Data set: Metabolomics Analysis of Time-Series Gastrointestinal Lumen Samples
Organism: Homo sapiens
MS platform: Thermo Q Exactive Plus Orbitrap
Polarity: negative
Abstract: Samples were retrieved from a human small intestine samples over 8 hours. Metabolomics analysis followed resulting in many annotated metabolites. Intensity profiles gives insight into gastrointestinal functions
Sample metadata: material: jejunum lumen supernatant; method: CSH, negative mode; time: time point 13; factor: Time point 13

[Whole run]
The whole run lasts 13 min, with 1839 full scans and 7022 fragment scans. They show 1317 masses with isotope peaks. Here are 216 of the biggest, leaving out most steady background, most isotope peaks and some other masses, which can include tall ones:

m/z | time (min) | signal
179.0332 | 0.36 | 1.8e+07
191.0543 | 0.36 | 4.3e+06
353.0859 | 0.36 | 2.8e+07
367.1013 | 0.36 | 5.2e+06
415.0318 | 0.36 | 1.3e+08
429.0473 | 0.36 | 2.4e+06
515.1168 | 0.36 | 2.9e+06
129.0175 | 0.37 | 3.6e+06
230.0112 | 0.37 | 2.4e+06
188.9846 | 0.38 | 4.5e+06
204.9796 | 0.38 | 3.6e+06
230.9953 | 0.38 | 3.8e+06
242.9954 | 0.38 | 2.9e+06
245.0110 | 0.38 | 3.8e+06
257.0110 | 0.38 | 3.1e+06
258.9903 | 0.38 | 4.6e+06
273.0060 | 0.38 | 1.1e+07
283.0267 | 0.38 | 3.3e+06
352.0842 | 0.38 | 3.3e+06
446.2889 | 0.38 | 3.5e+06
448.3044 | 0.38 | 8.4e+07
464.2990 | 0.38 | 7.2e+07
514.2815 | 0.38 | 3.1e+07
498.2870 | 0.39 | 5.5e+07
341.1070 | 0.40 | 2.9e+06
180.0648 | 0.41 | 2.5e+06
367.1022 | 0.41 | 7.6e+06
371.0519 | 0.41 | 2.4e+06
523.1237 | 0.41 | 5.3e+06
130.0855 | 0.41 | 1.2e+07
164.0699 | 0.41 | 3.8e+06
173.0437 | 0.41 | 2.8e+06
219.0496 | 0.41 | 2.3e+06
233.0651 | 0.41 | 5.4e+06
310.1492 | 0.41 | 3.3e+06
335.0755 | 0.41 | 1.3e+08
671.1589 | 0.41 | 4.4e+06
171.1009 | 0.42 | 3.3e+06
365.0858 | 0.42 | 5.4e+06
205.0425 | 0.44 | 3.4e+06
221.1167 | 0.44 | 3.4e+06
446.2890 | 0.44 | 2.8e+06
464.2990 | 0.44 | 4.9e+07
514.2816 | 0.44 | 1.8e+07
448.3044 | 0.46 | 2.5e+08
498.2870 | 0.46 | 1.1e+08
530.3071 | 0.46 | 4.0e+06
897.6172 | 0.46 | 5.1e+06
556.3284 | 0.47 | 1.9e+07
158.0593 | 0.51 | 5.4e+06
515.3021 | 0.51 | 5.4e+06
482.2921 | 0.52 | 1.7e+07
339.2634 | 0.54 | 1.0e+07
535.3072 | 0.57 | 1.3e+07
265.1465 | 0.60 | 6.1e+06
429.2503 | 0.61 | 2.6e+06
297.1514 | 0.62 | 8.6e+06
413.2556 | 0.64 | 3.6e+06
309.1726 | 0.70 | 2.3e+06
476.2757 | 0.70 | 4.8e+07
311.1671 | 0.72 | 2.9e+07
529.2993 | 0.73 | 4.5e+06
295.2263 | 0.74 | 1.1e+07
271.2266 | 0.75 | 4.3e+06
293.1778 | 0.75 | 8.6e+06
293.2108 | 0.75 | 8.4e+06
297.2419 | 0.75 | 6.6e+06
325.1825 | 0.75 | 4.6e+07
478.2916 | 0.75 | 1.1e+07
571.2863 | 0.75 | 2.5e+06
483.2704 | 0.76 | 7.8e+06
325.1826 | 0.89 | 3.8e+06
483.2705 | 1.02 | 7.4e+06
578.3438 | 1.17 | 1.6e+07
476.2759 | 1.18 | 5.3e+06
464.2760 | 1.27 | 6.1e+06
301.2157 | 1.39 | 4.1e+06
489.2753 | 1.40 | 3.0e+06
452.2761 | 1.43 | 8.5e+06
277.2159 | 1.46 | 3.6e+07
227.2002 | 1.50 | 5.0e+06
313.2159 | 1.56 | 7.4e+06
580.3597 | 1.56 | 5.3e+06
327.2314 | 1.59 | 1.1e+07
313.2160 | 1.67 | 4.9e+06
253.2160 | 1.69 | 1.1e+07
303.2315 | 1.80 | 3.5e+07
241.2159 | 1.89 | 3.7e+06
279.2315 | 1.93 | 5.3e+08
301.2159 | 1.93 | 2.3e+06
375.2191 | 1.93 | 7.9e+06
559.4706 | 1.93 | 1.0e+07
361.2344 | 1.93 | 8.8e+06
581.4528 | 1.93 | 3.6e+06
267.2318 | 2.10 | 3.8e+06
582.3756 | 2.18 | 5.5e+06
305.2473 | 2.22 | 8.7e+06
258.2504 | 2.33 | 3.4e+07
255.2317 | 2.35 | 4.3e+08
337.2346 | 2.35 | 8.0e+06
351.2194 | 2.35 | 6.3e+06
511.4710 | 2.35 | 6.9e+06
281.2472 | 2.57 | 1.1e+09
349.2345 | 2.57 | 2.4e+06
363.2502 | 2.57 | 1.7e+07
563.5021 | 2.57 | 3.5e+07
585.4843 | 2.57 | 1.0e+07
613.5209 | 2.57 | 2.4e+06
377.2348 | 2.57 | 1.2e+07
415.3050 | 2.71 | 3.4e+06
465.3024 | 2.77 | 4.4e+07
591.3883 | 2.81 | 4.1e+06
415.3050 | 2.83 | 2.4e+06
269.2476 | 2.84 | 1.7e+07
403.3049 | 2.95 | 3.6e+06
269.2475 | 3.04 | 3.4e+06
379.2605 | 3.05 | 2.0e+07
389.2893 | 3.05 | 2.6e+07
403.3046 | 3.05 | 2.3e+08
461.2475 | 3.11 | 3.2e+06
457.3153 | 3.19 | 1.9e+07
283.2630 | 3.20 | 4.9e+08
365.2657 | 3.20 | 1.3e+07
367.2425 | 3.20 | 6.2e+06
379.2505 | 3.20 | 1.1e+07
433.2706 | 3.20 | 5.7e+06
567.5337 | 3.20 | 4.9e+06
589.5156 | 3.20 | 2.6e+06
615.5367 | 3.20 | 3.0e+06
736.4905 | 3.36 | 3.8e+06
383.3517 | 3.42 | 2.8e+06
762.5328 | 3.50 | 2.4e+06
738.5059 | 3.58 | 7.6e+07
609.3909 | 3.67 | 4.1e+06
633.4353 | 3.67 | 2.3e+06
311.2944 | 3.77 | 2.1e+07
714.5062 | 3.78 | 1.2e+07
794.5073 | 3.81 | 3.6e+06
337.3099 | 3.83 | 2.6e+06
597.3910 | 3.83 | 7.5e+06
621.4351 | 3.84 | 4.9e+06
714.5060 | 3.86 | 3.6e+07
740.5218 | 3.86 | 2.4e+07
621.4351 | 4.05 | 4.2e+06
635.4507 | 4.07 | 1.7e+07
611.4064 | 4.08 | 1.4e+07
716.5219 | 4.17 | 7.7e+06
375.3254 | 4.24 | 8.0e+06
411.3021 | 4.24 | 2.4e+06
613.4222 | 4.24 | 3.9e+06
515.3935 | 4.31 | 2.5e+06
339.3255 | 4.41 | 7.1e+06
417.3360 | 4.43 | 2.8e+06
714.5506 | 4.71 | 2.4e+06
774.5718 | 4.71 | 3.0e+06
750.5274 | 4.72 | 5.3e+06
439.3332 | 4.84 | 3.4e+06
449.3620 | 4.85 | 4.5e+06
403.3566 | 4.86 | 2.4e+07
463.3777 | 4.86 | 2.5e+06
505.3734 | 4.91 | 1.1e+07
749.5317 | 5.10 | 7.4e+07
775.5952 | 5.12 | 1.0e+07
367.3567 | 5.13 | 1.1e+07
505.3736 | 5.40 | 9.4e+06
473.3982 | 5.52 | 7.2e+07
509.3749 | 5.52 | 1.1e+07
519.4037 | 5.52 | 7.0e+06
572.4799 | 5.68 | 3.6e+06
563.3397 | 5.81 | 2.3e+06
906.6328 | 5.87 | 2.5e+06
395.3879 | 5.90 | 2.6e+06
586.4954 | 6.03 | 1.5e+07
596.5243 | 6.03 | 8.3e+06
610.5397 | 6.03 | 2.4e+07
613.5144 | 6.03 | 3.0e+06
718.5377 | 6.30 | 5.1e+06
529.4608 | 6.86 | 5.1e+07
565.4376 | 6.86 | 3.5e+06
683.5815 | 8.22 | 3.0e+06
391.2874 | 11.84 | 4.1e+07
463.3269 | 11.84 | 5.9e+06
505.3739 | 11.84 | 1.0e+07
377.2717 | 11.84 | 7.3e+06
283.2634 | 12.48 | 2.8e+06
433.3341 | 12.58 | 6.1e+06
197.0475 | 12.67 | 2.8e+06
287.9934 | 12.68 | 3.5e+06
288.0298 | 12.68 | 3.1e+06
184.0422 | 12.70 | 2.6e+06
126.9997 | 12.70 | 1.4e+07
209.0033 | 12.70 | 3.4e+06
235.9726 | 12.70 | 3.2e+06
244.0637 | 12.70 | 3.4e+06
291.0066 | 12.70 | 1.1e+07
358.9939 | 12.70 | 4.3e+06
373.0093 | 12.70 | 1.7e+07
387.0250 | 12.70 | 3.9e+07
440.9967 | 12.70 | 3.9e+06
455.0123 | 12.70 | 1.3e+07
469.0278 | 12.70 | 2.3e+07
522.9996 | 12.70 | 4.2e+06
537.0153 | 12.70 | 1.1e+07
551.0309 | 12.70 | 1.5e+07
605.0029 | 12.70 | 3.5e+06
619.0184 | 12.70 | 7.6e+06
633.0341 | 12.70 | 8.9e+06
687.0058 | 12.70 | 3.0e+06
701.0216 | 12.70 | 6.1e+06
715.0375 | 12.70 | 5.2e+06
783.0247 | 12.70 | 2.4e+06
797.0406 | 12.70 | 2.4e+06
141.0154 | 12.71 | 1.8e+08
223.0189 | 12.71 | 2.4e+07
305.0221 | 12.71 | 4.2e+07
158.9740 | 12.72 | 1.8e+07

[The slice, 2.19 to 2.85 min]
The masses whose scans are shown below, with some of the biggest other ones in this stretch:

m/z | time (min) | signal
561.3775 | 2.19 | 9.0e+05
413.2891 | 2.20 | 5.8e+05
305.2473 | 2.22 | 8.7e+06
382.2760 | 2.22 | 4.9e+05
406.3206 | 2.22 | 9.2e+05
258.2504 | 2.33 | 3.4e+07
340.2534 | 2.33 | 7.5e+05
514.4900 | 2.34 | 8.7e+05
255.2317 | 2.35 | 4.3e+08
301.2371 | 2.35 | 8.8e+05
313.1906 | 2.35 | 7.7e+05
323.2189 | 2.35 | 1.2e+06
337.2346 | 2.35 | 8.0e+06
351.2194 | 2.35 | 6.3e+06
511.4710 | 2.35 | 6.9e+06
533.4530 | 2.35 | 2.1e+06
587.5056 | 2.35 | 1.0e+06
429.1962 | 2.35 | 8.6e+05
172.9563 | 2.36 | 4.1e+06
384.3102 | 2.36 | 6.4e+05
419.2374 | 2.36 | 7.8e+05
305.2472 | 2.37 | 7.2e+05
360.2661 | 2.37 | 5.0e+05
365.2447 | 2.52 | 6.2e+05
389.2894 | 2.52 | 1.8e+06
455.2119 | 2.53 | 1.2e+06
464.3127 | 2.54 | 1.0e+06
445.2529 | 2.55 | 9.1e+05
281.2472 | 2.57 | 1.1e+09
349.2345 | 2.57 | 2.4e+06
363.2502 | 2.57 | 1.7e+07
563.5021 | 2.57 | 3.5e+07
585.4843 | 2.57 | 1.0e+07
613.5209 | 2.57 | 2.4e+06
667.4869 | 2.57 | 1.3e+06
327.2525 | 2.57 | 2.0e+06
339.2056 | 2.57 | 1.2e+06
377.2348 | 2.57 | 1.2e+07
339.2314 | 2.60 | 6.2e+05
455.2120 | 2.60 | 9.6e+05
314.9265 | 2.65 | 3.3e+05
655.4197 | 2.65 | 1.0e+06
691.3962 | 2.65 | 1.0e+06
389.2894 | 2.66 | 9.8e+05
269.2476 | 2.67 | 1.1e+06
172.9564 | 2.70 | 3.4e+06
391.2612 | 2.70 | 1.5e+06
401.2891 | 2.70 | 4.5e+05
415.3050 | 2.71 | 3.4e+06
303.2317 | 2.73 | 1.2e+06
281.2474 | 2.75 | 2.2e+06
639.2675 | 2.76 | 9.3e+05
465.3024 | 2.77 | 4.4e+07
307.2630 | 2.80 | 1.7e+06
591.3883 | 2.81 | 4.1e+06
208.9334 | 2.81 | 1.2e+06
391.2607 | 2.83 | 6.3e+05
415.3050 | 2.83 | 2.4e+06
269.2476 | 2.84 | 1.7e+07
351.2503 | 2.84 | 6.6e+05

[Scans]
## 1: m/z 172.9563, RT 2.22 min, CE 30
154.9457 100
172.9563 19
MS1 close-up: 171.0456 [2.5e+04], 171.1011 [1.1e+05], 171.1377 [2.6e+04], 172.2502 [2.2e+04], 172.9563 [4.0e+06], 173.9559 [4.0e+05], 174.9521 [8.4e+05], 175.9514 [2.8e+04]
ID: Composition C7H3Cl2O-; not identified further. May be an in-source fragment.

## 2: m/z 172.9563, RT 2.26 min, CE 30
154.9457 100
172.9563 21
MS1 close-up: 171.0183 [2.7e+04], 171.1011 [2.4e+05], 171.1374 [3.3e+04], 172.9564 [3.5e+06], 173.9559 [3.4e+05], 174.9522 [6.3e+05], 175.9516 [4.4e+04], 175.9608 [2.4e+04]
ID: Composition C7H3Cl2O-; not identified further. May be an in-source fragment.

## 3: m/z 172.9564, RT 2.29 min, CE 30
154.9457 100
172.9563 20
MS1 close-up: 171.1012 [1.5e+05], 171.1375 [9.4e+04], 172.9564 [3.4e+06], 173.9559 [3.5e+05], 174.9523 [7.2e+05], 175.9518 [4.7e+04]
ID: Composition C7H3Cl2O-; not identified further. May be an in-source fragment.

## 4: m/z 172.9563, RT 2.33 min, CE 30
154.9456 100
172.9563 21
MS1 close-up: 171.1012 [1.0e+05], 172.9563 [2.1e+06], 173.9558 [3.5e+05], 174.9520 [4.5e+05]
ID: Composition C7H3Cl2O-; not identified further. May be an in-source fragment.

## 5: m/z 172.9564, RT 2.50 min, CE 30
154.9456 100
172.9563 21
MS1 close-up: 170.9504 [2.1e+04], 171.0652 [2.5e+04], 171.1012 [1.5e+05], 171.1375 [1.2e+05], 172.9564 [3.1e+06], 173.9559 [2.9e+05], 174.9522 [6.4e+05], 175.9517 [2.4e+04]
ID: Composition C7H3Cl2O-; not identified further. May be an in-source fragment.

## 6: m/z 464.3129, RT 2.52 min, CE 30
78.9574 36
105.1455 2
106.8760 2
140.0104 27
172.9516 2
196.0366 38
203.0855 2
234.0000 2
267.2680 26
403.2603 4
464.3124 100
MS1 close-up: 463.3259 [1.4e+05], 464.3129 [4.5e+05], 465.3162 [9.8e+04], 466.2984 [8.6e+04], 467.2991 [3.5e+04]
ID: Assigned ions: 267.2680 C18H35O-, 196.0366 C5H11NO5P-, 140.0104 C2H7NO4P-. Composition C23H47NO6P-; not identified further. Class: Glycerophospholipids.

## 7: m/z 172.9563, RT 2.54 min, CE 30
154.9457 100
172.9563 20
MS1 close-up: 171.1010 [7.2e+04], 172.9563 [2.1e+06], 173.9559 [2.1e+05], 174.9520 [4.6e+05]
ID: Composition C7H3Cl2O-; not identified further. May be an in-source fragment.

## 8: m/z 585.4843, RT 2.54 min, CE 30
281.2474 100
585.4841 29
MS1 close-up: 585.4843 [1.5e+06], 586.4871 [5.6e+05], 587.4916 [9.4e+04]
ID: Composition C36H66NaO4-; not identified further. Another ion of the same compound would help confirm this.

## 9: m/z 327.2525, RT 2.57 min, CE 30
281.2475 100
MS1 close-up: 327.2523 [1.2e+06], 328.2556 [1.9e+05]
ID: Composition C19H35O4-; not identified further.

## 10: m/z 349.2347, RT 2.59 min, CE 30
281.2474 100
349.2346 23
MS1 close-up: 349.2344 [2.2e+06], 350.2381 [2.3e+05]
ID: Appears at about the same time as scan 9, and together they fit one molecule, C18H34O2, as [M+HCOO]- there and [M-H+HCOONa]- here. The ion is then C19H34NaO4-.

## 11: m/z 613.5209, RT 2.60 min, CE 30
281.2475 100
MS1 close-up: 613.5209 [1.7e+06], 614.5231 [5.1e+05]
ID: Best ion formula, uncertain: C37H71O6-.

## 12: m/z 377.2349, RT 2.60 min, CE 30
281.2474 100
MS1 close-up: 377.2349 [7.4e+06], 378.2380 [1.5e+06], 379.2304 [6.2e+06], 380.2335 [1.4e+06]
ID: Best ion formula, uncertain: C19H37O5S-. This scan alone may not settle the call.
Possible structures for C19H38O5S [M-H]- (probability):
- 1-methoxy-1-oxooctadecane-2-sulfonic acid, CCCCCCCCCCCCCCCCC(C(=O)OC)S(=O)(=O)O, p=15%
- 18-methoxy-18-oxooctadecane-9-sulfonic acid, CCCCCCCCC(CCCCCCCCC(=O)OC)S(=O)(=O)O, p=4%
- something else, p=81%

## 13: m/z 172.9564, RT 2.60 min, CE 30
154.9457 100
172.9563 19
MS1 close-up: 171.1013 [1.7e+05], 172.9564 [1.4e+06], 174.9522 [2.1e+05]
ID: Composition C7H3Cl2O-; not identified further. May be an in-source fragment.

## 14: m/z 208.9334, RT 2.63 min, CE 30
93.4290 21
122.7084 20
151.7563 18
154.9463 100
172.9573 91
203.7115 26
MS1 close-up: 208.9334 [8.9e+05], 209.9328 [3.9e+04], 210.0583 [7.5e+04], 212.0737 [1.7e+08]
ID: Mass differences fit HCl to 172.9573. Composition C7H4Cl3O-; not identified further. This scan alone may not settle the call.

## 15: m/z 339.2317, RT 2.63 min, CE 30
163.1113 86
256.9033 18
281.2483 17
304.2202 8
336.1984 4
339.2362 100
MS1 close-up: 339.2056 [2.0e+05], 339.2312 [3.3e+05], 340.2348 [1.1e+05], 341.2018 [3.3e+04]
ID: Ranked ion formulas (unconfirmed): C23H31O2-, score 0.34.

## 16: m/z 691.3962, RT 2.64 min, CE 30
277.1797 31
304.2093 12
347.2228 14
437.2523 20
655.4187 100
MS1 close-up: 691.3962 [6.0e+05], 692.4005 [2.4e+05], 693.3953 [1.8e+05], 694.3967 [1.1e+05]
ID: Mass differences fit HCl to 655.4187. Assigned ions: 655.4187 C39H59O8-, 437.2523 C24H37O7-, 277.1797 C17H25O3-. C39H60ClO8-; most likely C39H60O8 as [M+Cl]-. No structure assigned.
Possible structures for C39H60O8 [M+Cl]- (probability):
- CC(C)(C)c1cc(CCC(=O)OCC(CO)(CO)COC(=O)CCc2cc(C(C)(C)C)c(O)c(C(C)(C)C)c2)cc(C(C)(C)C)c1O, p=50%
- CC(C)(C)c1cc(CCC(=O)OCOCCCOCOC(=O)CCc2cc(C(C)(C)C)c(O)c(C(C)(C)C)c2)cc(C(C)(C)C)c1O, p=3%
- CC(COCOC(=O)CCc1cc(C(C)(C)C)c(O)c(C(C)(C)C)c1)OCOC(=O)CCc1cc(C(C)(C)C)c(O)c(C(C)(C)C)c1, p=3%
- something else, p=44%

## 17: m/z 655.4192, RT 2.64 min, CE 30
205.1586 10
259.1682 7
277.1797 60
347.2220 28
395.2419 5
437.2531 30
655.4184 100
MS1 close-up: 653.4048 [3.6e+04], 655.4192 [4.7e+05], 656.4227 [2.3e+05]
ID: Comes out with scan 16, and the two masses fit one molecule, C39H60O8, as [M+Cl]- there and [M-H]- here. Fragments: 437.2531 C24H37O7-, 395.2419 C22H35O6-, 347.2220 C21H31O4-, 277.1797 C17H25O3-, 259.1682 C17H23O2-, 205.1586 C14H21O-. Tentatively CC(C)(C)c1cc(CCC(=O)OCC(CO)(CO)COC(=O)CCc2cc(C(C)(C)C)c(O)c(C(C)(C)C)c2)cc(C(C)(C)C)c1O (C39H60O8, [M-H]-).
Possible structures for C39H60O8 [M-H]- (probability):
- CC(C)(C)c1cc(CCC(=O)OCC(CO)(CO)COC(=O)CCc2cc(C(C)(C)C)c(O)c(C(C)(C)C)c2)cc(C(C)(C)C)c1O, p=65%
- something else, p=35%

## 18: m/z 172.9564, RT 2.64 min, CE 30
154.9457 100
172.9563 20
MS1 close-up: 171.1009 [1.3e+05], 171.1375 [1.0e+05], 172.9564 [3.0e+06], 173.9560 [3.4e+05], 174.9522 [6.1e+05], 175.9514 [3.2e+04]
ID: Composition C7H3Cl2O-; not identified further. May be an in-source fragment.

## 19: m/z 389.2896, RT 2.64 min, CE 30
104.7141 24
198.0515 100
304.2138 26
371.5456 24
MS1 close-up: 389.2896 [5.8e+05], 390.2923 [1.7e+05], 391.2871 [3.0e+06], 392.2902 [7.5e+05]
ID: Best ion formula, uncertain: C21H41O6-. This scan alone may not settle the call.

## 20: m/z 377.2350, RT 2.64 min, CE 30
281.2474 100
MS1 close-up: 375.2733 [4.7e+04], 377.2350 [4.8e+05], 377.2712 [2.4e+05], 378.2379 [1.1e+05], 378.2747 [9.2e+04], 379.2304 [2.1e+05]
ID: Best ion formula, uncertain: C19H37O5S-. This scan alone may not settle the call.
Possible structures for C19H38O5S [M-H]- (probability):
- 1-methoxy-1-oxooctadecane-2-sulfonic acid, CCCCCCCCCCCCCCCCC(C(=O)OC)S(=O)(=O)O, p=15%
- 18-methoxy-18-oxooctadecane-9-sulfonic acid, CCCCCCCCC(CCCCCCCCC(=O)OC)S(=O)(=O)O, p=4%
- something else, p=81%

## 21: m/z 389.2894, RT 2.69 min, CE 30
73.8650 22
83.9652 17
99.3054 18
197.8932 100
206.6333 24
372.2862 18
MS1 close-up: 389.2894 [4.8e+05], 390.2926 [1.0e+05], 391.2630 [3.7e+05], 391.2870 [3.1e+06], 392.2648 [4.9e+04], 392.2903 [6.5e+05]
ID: Best ion formula, uncertain: C21H41O6-. This scan alone may not settle the call. Some main peaks are unassigned, so the spectrum may be mixed.

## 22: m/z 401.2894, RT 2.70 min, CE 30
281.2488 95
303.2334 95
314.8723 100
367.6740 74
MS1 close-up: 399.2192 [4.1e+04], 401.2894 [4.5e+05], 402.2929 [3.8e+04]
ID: Best ion formula, uncertain: C22H41O6-.

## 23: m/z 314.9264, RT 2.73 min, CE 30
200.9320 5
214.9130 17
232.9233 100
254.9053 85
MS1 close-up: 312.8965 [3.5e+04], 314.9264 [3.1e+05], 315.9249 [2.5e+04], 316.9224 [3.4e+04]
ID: Likely inorganic or metal-containing ion.

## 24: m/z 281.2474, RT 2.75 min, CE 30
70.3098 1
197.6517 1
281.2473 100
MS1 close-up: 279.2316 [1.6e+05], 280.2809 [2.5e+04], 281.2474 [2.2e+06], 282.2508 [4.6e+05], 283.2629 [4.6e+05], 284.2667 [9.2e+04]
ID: Best ion formula, uncertain: C18H33O2-. This scan alone may not settle the call.

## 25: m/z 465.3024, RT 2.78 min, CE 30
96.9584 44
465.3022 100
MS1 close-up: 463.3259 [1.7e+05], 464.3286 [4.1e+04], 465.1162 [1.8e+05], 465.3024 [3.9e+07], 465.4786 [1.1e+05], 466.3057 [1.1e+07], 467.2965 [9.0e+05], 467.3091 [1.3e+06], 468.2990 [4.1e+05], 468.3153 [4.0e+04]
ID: Tentatively cholesterol sulfate, CC(C)CCCC(C)C1CCC2C3CC=C4CC(OS(=O)(=O)O)CCC4(C)C3CCC12C or a related isomer (C27H46O4S, [M-H]-). This scan alone may not settle the call.
Possible structures for C27H46O4S [M-H]- (probability):
- cholesterol sulfate, CC(C)CCCC(C)C1CCC2C3CC=C4CC(OS(=O)(=O)O)CCC4(C)C3CCC12C, p=29%
- CC(CCC(C)(C)C)C1CCC2C3CC=C4CC(OS(=O)(=O)O)CCC4(C)C3CCC12C, p=14%
- CC(C)CCCC(C)C1CC2C3CC=C4CC(OS(=O)(=O)O)CCC4(C)C3CCC2(C)C1, p=8%
- CCCCCCCCC1CCC2C3CC=C4CC(OS(=O)(=O)O)CCC4(C)C3CCC12C, p=6%
- CC(C)CCCC(C)C1CCC2C3CC=C4CCCC(OS(=O)(=O)O)C4(C)C3CCC12C, p=4%
- something else, p=39%

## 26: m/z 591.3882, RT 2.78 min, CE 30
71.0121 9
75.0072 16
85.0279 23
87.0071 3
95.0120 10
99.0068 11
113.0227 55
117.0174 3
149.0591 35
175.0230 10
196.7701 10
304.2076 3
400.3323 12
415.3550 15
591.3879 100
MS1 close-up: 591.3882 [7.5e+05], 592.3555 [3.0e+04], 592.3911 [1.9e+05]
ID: Fragments: 149.0591 C9H9O2-, 113.0227 C5H5O3-. C34H55O8-; most likely C34H56O8 as [M-H]-. No structure assigned.
Possible structures for C34H56O8 [M-H]- (probability):
- Cc1c(OC2OC(C(=O)O)C(O)C(O)C2O)cc2c(c1C)OC(C)(CCCC(C)CCCC(C)CCCC(C)C)CC2 (in silico), p=15%
- something else, p=85%

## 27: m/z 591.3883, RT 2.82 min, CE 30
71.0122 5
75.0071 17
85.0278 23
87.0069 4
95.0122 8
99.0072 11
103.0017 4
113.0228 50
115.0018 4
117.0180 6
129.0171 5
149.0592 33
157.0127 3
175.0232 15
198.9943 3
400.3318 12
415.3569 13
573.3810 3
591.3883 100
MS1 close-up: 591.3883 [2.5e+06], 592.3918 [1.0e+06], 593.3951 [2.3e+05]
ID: Composition C34H55O8-; not identified further.

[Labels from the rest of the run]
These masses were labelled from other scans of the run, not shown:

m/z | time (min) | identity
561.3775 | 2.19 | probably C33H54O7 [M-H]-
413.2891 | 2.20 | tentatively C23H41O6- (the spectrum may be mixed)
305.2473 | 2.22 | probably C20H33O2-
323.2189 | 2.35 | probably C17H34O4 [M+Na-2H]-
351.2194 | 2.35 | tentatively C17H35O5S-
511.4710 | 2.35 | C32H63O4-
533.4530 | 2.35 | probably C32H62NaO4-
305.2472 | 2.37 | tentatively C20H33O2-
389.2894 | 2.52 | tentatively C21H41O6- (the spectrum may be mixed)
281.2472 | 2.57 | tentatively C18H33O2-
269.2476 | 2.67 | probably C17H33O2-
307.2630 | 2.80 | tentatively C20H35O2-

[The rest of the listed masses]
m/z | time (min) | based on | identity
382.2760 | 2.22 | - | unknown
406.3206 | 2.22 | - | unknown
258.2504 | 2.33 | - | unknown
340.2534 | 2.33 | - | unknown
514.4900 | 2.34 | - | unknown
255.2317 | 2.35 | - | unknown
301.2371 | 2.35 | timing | probably [M-H]- of the molecule that gives 323.2189 (C17H34O4)
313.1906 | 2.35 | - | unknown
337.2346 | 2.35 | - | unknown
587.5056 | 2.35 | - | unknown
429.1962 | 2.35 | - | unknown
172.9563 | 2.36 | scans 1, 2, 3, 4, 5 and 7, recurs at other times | probably C7H3Cl2O- (perhaps background, or a peak's tail)
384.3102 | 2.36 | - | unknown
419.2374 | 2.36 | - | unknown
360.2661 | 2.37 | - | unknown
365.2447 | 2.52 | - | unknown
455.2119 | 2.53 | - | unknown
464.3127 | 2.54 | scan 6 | C23H47NO6P-
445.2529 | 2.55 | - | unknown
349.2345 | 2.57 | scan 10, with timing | probably [M-H+HCOONa]- of the molecule that gives 327.2525 (C18H34O2)
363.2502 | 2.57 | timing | probably [M-H+CH3COONa]- of the molecule that gives 327.2525 (C18H34O2)
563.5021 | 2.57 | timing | probably [2M-H]- of the molecule that gives 327.2525 (C18H34O2)
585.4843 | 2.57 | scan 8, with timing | probably [2M+Na-2H]- of the molecule that gives 327.2525 (C18H34O2)
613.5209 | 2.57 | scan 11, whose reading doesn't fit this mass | unknown
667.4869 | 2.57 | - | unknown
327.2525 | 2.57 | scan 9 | C19H35O4-, which with 349.2345, 363.2502, 563.5021 and 585.4843 fits [M+HCOO]- of C18H34O2
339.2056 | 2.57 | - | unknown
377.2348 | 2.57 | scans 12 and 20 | tentatively C19H37O5S-
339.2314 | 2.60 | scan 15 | unknown
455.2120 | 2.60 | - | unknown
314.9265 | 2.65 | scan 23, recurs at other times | probably an inorganic or metal-containing ion (perhaps background, or a peak's tail)
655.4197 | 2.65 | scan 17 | tentatively CC(C)(C)c1cc(CCC(=O)OCC(CO)(CO)COC(=O)CCc2cc(C(C)(C)C)c(O)c(C(C)(C)C)c2)cc(C(C)(C)C)c1O, C39H60O8 [M-H]-, usually a lab contaminant
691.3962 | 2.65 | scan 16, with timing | probably [M+Cl]- of the molecule that gives 655.4197 (C39H60O8), usually a lab contaminant
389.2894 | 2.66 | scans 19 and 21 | tentatively C21H41O6-
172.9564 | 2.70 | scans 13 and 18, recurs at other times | probably C7H3Cl2O- (perhaps background, or a peak's tail)
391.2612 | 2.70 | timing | probably [M+Cl]- of the molecule that gives 401.2891 (tentatively C21H40O4)
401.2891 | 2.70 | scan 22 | tentatively C22H41O6-, which with 415.3050 and 391.2612 fits [M+HCOO]- of C21H40O4
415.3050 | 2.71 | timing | probably [M+CH3COO]- of the molecule that gives 401.2891 (tentatively C21H40O4)
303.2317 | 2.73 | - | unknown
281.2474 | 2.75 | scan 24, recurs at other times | tentatively C18H33O2- (perhaps background, or a peak's tail)
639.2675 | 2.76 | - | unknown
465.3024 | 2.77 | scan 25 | tentatively cholesterol sulfate or an isomer, C27H46O4S [M-H]-
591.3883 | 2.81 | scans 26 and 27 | probably C34H56O8 [M-H]-
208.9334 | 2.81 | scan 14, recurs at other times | probably C7H4Cl3O- (perhaps background, or a peak's tail)
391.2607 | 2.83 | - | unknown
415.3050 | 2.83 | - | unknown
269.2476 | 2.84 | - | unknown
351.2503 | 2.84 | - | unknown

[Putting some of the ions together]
- At 2.35 min, 2 masses probably come from one molecule, C17H34O4: 323.2189 [M+Na-2H]- and 301.2371 [M-H]-.
- At 2.57 min, 5 masses probably come from one molecule, C18H34O2: 327.2525 [M+HCOO]-, 349.2345 [M-H+HCOONa]-, 363.2502 [M-H+CH3COONa]-, 563.5021 [2M-H]- and 585.4843 [2M+Na-2H]-.
- At 2.65 min, 2 masses probably come from one molecule, tentatively CC(C)(C)c1cc(CCC(=O)OCC(CO)(CO)COC(=O)CCc2cc(C(C)(C)C)c(O)c(C(C)(C)C)c2)cc(C(C)(C)C)c1O (C39H60O8), usually a lab contaminant: 655.4197 [M-H]- and 691.3962 [M+Cl]-.
- At 2.70 min, 3 masses probably come from one molecule, C21H40O4: 401.2891 [M+HCOO]-, 415.3050 [M+CH3COO]- and 391.2612 [M+Cl]-.